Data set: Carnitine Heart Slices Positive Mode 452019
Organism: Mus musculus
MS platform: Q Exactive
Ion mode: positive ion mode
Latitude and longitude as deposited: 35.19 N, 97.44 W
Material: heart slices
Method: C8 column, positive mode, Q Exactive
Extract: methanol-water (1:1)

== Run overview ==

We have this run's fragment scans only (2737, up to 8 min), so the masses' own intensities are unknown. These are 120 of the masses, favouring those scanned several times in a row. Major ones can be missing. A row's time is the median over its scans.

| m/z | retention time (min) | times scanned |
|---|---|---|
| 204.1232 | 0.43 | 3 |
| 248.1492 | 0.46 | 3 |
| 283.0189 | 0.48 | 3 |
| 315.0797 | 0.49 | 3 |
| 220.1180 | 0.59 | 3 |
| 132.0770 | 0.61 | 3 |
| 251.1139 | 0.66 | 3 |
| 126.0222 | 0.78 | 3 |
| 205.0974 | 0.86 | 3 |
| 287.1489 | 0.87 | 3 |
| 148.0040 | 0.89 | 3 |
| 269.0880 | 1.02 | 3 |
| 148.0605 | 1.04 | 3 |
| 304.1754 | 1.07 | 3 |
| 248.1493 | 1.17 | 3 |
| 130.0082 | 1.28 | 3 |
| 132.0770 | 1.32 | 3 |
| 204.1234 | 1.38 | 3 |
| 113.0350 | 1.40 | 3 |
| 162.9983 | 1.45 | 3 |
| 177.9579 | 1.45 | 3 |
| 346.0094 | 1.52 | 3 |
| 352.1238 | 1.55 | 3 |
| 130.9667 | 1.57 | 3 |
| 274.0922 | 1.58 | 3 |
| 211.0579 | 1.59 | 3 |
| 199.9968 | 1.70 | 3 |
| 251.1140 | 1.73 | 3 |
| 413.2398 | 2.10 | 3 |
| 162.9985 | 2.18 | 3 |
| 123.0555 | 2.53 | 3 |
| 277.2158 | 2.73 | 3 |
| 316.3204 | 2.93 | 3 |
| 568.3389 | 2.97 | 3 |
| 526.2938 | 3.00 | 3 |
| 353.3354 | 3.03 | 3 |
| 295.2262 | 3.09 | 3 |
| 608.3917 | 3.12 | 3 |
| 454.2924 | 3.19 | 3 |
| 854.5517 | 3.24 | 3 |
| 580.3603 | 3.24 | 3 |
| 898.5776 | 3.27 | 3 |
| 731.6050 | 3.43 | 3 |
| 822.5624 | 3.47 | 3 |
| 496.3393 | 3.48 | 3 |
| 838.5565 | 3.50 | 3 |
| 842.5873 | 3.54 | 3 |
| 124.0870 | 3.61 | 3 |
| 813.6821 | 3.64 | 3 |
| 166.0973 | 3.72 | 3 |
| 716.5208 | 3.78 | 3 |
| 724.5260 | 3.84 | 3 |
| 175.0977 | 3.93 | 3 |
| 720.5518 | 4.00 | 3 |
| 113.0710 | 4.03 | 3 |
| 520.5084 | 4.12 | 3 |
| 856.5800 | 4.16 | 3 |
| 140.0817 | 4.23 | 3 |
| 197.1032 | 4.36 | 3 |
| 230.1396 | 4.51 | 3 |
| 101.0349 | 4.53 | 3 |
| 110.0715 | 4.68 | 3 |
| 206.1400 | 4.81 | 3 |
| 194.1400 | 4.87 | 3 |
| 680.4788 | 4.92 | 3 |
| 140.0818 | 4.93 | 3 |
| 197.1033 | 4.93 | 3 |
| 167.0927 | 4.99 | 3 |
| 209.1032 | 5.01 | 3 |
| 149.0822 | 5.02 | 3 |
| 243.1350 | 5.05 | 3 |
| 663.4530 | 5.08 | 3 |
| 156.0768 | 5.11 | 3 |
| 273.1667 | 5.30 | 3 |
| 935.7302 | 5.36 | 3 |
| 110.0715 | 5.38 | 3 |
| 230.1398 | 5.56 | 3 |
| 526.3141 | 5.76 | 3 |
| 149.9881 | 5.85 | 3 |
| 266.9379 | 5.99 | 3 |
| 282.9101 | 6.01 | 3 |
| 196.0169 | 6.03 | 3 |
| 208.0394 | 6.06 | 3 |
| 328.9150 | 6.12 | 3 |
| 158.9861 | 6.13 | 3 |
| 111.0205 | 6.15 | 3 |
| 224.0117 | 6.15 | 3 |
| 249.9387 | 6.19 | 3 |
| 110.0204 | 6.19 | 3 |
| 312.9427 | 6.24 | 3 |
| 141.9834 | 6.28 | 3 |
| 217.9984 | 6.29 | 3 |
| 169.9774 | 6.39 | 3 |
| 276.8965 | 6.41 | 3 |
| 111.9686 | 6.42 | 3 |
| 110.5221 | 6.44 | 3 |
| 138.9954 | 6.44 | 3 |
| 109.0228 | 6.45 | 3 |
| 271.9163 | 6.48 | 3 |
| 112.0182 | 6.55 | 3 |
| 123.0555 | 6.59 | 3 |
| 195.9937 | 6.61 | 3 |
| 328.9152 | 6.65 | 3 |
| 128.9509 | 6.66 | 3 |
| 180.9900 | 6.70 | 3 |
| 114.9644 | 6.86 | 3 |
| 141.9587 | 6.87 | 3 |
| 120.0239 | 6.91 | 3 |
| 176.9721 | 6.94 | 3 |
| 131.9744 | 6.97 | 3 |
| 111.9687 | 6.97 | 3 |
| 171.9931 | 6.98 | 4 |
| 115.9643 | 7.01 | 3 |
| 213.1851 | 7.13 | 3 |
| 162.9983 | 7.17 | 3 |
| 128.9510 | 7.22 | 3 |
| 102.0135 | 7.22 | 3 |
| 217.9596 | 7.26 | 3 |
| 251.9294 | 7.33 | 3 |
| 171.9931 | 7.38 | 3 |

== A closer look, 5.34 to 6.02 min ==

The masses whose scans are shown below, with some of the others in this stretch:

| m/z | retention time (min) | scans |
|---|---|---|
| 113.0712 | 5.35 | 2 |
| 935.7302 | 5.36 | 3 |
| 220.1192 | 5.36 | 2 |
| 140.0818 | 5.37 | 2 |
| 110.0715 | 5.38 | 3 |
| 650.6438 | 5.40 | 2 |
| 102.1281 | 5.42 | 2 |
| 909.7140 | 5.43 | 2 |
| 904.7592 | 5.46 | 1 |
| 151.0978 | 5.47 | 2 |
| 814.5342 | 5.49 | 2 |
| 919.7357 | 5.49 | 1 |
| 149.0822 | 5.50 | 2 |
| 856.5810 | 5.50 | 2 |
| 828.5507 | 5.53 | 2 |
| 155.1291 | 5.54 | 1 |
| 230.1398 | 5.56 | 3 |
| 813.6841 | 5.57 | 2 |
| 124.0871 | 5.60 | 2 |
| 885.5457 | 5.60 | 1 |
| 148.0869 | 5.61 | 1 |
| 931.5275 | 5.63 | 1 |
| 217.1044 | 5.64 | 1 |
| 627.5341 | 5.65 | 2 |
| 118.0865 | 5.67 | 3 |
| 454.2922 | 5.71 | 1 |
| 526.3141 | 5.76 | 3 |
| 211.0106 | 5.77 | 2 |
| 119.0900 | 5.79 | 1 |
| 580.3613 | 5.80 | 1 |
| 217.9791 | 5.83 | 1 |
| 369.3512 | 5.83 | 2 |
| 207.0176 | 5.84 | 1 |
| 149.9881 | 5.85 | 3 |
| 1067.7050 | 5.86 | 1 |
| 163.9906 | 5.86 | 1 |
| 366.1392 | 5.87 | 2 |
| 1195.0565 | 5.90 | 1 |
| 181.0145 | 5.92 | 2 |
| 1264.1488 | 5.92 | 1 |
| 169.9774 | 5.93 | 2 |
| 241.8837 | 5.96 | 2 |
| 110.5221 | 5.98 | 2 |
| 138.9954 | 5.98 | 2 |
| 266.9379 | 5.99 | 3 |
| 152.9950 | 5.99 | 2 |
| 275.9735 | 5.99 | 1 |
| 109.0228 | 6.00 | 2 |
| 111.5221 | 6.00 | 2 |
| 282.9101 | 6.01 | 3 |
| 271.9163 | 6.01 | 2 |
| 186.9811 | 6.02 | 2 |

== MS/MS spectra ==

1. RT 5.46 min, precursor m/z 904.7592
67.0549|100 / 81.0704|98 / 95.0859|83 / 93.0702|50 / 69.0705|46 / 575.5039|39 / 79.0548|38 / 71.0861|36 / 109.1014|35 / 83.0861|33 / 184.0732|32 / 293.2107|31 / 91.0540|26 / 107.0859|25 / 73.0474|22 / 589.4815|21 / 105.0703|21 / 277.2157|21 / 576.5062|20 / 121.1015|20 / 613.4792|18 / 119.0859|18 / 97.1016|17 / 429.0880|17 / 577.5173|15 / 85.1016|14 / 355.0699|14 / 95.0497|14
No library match. No formula scored well. Fragments with one fitting formula: 121.1015 C9H13+, 119.0859 C9H11+, 109.1014 C8H13+, 107.0859 C8H11+, 105.0703 C8H9+, 97.1016 C7H13+, 95.0859 C7H11+, 95.0497 C6H7O+, 93.0702 C7H9+, 91.0540 C7H7+, 85.1016 C6H13+, 83.0861 C6H11+, 81.0704 C6H9+, 79.0548 C6H7+, 71.0861 C5H11+, 69.0705 C5H9+, 67.0549 C5H7+. Commonly read as 91.0540 (benzyl or tropylium), though other structures fit.

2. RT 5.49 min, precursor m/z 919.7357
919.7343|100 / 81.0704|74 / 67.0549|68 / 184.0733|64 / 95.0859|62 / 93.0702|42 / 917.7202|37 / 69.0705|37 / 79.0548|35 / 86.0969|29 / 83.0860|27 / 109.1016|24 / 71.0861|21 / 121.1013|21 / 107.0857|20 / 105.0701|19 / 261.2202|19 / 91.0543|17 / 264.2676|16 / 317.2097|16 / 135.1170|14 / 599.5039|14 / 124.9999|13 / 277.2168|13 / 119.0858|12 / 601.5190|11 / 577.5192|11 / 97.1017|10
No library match. No formula scored well. Fragments with one fitting formula: 135.1170 C10H15+, 121.1013 C9H13+, 119.0858 C9H11+, 109.1016 C8H13+, 107.0857 C8H11+, 105.0701 C8H9+, 97.1017 C7H13+, 95.0859 C7H11+, 93.0702 C7H9+, 91.0543 C7H7+, 86.0969 C5H12N+, 83.0860 C6H11+, 81.0704 C6H9+, 79.0548 C6H7+, 71.0861 C5H11+, 69.0705 C5H9+, 67.0549 C5H7+. Commonly read as 91.0543 (benzyl or tropylium), though other structures fit.

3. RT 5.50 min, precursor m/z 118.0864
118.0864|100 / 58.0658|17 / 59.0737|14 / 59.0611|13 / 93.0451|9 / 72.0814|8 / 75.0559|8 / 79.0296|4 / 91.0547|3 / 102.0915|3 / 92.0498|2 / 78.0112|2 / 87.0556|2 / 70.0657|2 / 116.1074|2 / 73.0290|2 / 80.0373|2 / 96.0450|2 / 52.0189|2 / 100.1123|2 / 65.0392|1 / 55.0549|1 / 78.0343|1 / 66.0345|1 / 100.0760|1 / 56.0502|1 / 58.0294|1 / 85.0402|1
The ion is C5H12NO2+.

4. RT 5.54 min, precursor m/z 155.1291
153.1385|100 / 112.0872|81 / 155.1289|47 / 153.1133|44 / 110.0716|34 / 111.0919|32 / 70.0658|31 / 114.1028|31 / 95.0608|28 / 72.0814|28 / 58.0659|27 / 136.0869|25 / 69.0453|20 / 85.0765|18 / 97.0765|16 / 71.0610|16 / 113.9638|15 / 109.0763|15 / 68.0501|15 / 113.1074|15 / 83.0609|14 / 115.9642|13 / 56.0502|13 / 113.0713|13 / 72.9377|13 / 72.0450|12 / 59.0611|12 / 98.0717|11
The ion is C7H15N4+. Estimated probability 0.99.
Peak assignments:
155.1289: C7H15N4+ (precursor)
114.1028: C5H12N3+ (C2H3N lost)
113.1074: C6H13N2+ (CH2N2 lost)
112.0872: C5H10N3+ (C2H5N lost)
111.0919: C6H11N2+ (CH4N2 lost)
110.0716: C5H8N3+ (C2H7N lost)
109.0763: C6H9N2+ (CH6N2 lost)
98.0717: C4H8N3+ (C3H7N lost)
97.0765: C5H9N2+ (C2H6N2 lost)
95.0608: C5H7N2+ (C2H8N2 lost)
85.0765: C4H9N2+ (C3H6N2 lost)
83.0609: C4H7N2+ (C3H8N2 lost)
72.0814: C4H10N+ (C3H5N3 lost)
71.0610: C3H7N2+ (C4H8N2 lost)
70.0658: C4H8N+ (C3H7N3 lost)
69.0453: C3H5N2+ (C4H10N2 lost)
68.0501: C4H6N+ (C3H9N3 lost)
59.0611: C2H7N2+ (C5H8N2 lost)
58.0659: C3H8N+ (C4H7N3 lost)
56.0502: C3H6N+ (C4H9N3 lost)

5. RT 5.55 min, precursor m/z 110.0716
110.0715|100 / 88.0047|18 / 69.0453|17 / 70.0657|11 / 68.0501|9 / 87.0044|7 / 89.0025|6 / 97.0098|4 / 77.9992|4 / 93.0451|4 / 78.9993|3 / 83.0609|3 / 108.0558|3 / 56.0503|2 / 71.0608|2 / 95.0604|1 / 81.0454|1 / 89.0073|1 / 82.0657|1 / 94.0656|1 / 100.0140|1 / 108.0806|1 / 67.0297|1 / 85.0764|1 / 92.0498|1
The ion is C5H8N3+. Estimated probability 1.00.
Peak assignments:
110.0715: C5H8N3+ (precursor)
93.0451: C5H5N2+ (NH3 lost)
83.0609: C4H7N2+ (HCN lost)
81.0454: C4H5N2+ (CH3N lost)
71.0608: C3H7N2+ (C2HN lost)
70.0657: C4H8N+ (CN2 lost)
69.0453: C3H5N2+ (C2H3N lost)
68.0501: C4H6N+ (CH2N2 lost)
56.0503: C3H6N+ (C2H2N2 lost)

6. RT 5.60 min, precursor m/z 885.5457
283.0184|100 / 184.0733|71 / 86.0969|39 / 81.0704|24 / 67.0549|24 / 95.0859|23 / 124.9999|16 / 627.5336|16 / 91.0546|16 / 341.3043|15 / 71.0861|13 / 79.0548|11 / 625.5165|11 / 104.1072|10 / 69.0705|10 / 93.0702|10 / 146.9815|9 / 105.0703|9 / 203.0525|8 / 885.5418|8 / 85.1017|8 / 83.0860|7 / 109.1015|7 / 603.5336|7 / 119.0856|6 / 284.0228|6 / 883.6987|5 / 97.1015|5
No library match. No formula scored well. Fragments with one fitting formula: 119.0856 C9H11+, 109.1015 C8H13+, 105.0703 C8H9+, 104.1072 C5H14NO+, 97.1015 C7H13+, 95.0859 C7H11+, 93.0702 C7H9+, 91.0546 C7H7+, 86.0969 C5H12N+, 85.1017 C6H13+, 83.0860 C6H11+, 81.0704 C6H9+, 79.0548 C6H7+, 71.0861 C5H11+, 69.0705 C5H9+, 67.0549 C5H7+. Commonly read as 91.0546 (benzyl or tropylium), though other structures fit.

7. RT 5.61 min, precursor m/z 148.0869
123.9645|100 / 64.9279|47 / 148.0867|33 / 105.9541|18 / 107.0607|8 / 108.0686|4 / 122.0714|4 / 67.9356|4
Ion C8H10N3+, likely [M+H]+ of C8H9N3; structure open. Much of the strong signal is not assigned to this ion.

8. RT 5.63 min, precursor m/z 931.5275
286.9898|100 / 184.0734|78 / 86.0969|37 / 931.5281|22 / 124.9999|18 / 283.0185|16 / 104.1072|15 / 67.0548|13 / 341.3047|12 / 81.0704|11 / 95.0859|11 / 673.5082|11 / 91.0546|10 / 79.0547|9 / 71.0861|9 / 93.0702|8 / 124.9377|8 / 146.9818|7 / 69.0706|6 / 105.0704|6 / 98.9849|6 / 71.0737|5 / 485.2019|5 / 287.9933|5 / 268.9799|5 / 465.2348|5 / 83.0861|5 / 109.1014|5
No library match. No formula scored well. Fragments with one fitting formula: 105.0704 C8H9+, 104.1072 C5H14NO+, 95.0859 C7H11+, 93.0702 C7H9+, 91.0546 C7H7+, 86.0969 C5H12N+, 81.0704 C6H9+, 79.0547 C6H7+, 71.0861 C5H11+, 69.0706 C5H9+, 67.0548 C5H7+. Commonly read as 104.1072 (choline), though other structures fit.

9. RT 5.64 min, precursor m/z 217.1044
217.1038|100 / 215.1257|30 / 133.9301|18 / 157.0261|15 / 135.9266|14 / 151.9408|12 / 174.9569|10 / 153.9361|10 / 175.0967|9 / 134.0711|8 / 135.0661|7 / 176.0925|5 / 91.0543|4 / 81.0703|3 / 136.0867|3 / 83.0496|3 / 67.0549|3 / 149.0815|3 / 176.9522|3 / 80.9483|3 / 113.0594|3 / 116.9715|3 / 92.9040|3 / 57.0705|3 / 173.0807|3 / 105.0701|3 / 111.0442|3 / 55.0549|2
Tentative composition C8H18NaO5+. The call may need more than this one scan.

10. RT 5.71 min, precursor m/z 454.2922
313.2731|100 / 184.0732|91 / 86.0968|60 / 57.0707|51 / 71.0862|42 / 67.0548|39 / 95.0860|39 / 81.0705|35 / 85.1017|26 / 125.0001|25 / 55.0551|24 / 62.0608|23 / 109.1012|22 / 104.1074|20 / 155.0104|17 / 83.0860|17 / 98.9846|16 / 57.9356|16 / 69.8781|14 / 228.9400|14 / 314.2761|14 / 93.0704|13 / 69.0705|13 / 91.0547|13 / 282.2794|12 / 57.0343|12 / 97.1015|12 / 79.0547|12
The ion is C21H45NO7P+. Estimated probability 1.00.
Peak assignments:
282.2794: C18H36NO+
184.0732: C5H15NO4P+
155.0104: C3H8O5P+
125.0001: C2H6O4P+
109.1012: C8H13+
104.1074: C5H14NO+
98.9846: H4O4P+
97.1015: C7H13+
95.0860: C7H11+
93.0704: C7H9+
91.0547: C7H7+
86.0968: C5H12N+
85.1017: C6H13+
83.0860: C6H11+
81.0705: C6H9+
79.0547: C6H7+
71.0862: C5H11+
69.0705: C5H9+
67.0548: C5H7+
62.0608: C2H8NO+
57.0707: C4H9+
57.0343: C3H5O+
55.0551: C4H7+

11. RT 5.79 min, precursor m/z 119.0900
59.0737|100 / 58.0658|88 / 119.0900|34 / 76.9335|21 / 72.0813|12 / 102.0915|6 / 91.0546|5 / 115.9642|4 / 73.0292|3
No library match. No formula scored well.

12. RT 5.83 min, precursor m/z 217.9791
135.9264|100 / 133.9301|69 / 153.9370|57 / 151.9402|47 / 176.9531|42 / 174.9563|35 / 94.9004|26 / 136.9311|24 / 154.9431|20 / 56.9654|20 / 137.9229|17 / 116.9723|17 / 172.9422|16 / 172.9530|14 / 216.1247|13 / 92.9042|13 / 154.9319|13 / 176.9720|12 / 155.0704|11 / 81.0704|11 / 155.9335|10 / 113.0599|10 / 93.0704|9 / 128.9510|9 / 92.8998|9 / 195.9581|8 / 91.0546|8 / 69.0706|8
Reads as inorganic or metal-containing ion. Estimated probability 0.80.

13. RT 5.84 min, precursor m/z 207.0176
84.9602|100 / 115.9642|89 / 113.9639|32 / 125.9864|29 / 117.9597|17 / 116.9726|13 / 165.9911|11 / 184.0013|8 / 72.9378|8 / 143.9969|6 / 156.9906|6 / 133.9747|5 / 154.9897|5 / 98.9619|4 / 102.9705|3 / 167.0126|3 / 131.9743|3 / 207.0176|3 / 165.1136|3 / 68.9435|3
Reads as inorganic or metal-containing ion. Estimated probability 0.80.

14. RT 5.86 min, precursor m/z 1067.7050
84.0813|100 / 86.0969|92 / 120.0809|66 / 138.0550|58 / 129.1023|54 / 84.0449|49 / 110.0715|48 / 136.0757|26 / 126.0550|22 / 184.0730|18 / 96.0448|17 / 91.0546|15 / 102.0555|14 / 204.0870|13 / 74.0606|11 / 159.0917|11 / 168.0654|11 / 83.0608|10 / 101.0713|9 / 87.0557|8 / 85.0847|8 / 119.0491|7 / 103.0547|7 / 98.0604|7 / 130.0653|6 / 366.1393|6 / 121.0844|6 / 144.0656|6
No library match. No formula scored well. Fragments with one fitting formula: 159.0917 C10H11N2+, 144.0656 C6H10NO3+, 130.0653 C9H8N+, 120.0809 C8H10N+, 110.0715 C5H8N3+, 103.0547 C8H7+, 102.0555 C4H8NO2+, 101.0713 C4H9N2O+, 98.0604 C5H8NO+, 96.0448 C5H6NO+, 91.0546 C7H7+, 87.0557 C3H7N2O+, 86.0969 C5H12N+, 84.0813 C5H10N+, 84.0449 C4H6NO+, 83.0608 C4H7N2+, 74.0606 C3H8NO+. Commonly read as 120.0809 (phenylalanine immonium), 110.0715 (histidine immonium), 84.0813 (lysine or pipecolate immonium), though other structures fit.

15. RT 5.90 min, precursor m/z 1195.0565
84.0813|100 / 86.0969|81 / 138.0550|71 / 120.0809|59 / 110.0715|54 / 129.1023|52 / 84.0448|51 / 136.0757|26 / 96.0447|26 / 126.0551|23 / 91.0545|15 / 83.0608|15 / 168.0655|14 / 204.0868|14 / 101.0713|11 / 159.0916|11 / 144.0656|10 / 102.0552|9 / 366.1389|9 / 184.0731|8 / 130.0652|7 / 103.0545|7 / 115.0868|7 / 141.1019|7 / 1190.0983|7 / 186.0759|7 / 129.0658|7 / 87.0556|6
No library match. No formula scored well. Fragments with one fitting formula: 159.0916 C10H11N2+, 144.0656 C6H10NO3+, 130.0652 C9H8N+, 129.0658 C5H9N2O2+, 120.0809 C8H10N+, 115.0868 C5H11N2O+, 110.0715 C5H8N3+, 103.0545 C8H7+, 102.0552 C4H8NO2+, 101.0713 C4H9N2O+, 96.0447 C5H6NO+, 91.0545 C7H7+, 87.0556 C3H7N2O+, 86.0969 C5H12N+, 84.0813 C5H10N+, 84.0448 C4H6NO+, 83.0608 C4H7N2+. Commonly read as 120.0809 (phenylalanine immonium), 110.0715 (histidine immonium), 91.0545 (benzyl or tropylium), though other structures fit.

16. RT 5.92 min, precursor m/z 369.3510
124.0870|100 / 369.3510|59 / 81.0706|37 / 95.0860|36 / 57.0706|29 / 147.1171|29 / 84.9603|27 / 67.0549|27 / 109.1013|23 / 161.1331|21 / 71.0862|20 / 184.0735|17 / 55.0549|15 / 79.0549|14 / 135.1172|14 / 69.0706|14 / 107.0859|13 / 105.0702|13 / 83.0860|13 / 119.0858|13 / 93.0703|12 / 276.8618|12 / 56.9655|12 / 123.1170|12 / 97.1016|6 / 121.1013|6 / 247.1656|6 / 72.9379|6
Tentative composition C27H45+. Estimated probability 0.76.
Peak assignments:
369.3510: C27H45+ (precursor)
161.1331: C12H17+
147.1171: C11H15+
135.1172: C10H15+
123.1170: C9H15+
121.1013: C9H13+
119.0858: C9H11+
109.1013: C8H13+
107.0859: C8H11+
105.0702: C8H9+
97.1016: C7H13+
95.0860: C7H11+
93.0703: C7H9+
83.0860: C6H11+
81.0706: C6H9+
79.0549: C6H7+
71.0862: C5H11+
69.0706: C5H9+
67.0549: C5H7+
57.0706: C4H9+
55.0549: C4H7+

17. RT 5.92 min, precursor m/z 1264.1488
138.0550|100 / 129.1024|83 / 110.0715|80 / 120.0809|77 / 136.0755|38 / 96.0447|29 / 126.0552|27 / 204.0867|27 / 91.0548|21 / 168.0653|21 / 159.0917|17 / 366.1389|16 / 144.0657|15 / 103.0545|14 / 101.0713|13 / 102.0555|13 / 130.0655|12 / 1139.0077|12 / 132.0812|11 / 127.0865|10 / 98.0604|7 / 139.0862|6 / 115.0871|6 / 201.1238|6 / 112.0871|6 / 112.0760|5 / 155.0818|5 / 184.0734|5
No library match. No formula scored well. Fragments with one fitting formula: 159.0917 C10H11N2+, 144.0657 C6H10NO3+, 132.0812 C9H10N+, 130.0655 C9H8N+, 126.0552 C6H8NO2+, 120.0809 C8H10N+, 115.0871 C5H11N2O+, 112.0871 C5H10N3+, 112.0760 C6H10NO+, 110.0715 C5H8N3+, 103.0545 C8H7+, 102.0555 C4H8NO2+, 101.0713 C4H9N2O+, 98.0604 C5H8NO+, 96.0447 C5H6NO+, 91.0548 C7H7+. Commonly read as 159.0917 (tryptophan immonium), 120.0809 (phenylalanine immonium), 110.0715 (histidine immonium), though other structures fit.

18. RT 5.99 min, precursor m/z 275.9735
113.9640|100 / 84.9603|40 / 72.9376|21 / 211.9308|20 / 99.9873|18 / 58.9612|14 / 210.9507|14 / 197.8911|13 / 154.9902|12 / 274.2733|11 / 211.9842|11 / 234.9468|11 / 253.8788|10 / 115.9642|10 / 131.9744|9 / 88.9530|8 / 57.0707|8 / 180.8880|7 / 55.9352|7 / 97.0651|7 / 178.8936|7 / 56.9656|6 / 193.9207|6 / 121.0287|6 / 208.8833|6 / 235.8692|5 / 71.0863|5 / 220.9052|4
Reads as inorganic or metal-containing ion. Estimated probability 0.80.

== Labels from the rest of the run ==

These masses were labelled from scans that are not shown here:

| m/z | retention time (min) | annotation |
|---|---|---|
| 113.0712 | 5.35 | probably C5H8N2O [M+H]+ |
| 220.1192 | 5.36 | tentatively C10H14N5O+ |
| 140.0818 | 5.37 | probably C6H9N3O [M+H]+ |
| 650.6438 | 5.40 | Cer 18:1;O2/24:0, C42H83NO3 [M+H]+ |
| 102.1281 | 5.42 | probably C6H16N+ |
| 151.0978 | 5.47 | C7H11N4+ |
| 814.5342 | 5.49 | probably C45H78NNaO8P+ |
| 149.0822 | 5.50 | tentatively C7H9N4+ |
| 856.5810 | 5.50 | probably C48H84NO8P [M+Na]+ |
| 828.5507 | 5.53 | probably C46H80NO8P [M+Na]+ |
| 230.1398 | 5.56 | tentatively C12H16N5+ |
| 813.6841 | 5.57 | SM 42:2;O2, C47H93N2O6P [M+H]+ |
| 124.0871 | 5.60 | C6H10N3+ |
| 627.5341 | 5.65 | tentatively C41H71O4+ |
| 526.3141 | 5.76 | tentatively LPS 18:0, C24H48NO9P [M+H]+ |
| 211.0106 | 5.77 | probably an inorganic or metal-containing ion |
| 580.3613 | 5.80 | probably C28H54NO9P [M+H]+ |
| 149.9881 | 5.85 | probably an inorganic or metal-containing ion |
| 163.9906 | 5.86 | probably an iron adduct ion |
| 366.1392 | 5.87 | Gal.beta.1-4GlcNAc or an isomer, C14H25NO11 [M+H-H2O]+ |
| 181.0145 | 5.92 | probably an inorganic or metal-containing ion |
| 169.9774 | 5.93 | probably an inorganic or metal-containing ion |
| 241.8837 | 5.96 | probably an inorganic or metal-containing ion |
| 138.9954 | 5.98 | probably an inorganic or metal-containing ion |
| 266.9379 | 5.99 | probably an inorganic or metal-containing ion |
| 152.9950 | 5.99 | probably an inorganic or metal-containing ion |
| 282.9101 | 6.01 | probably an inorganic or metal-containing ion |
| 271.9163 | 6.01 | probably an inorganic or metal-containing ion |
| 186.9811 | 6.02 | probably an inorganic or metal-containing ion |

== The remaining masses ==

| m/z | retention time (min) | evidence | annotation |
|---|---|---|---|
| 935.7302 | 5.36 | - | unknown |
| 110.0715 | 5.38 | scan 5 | C5H8N3+ |
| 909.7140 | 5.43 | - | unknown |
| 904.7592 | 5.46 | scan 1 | unknown |
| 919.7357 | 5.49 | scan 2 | unknown |
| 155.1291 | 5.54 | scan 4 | C7H15N4+ |
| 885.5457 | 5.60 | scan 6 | unknown |
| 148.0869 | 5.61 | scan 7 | probably C8H9N3 [M+H]+ (the spectrum may be mixed) |
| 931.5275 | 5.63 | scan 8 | unknown |
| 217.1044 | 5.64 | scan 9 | tentatively C8H18NaO5+ |
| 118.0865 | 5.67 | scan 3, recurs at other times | probably C5H12NO2+ (perhaps background, or a peak's tail) |
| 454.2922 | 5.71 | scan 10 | C21H45NO7P+ |
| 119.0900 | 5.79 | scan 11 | unknown |
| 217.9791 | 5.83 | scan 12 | probably an inorganic or metal-containing ion |
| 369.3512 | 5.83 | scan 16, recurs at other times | tentatively C27H45+ (perhaps background, or a peak's tail) |
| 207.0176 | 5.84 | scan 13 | probably an inorganic or metal-containing ion |
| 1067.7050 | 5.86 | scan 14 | unknown |
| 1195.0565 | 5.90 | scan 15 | unknown |
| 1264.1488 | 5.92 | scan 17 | unknown |
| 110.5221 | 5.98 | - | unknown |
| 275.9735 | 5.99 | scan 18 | probably an inorganic or metal-containing ion |
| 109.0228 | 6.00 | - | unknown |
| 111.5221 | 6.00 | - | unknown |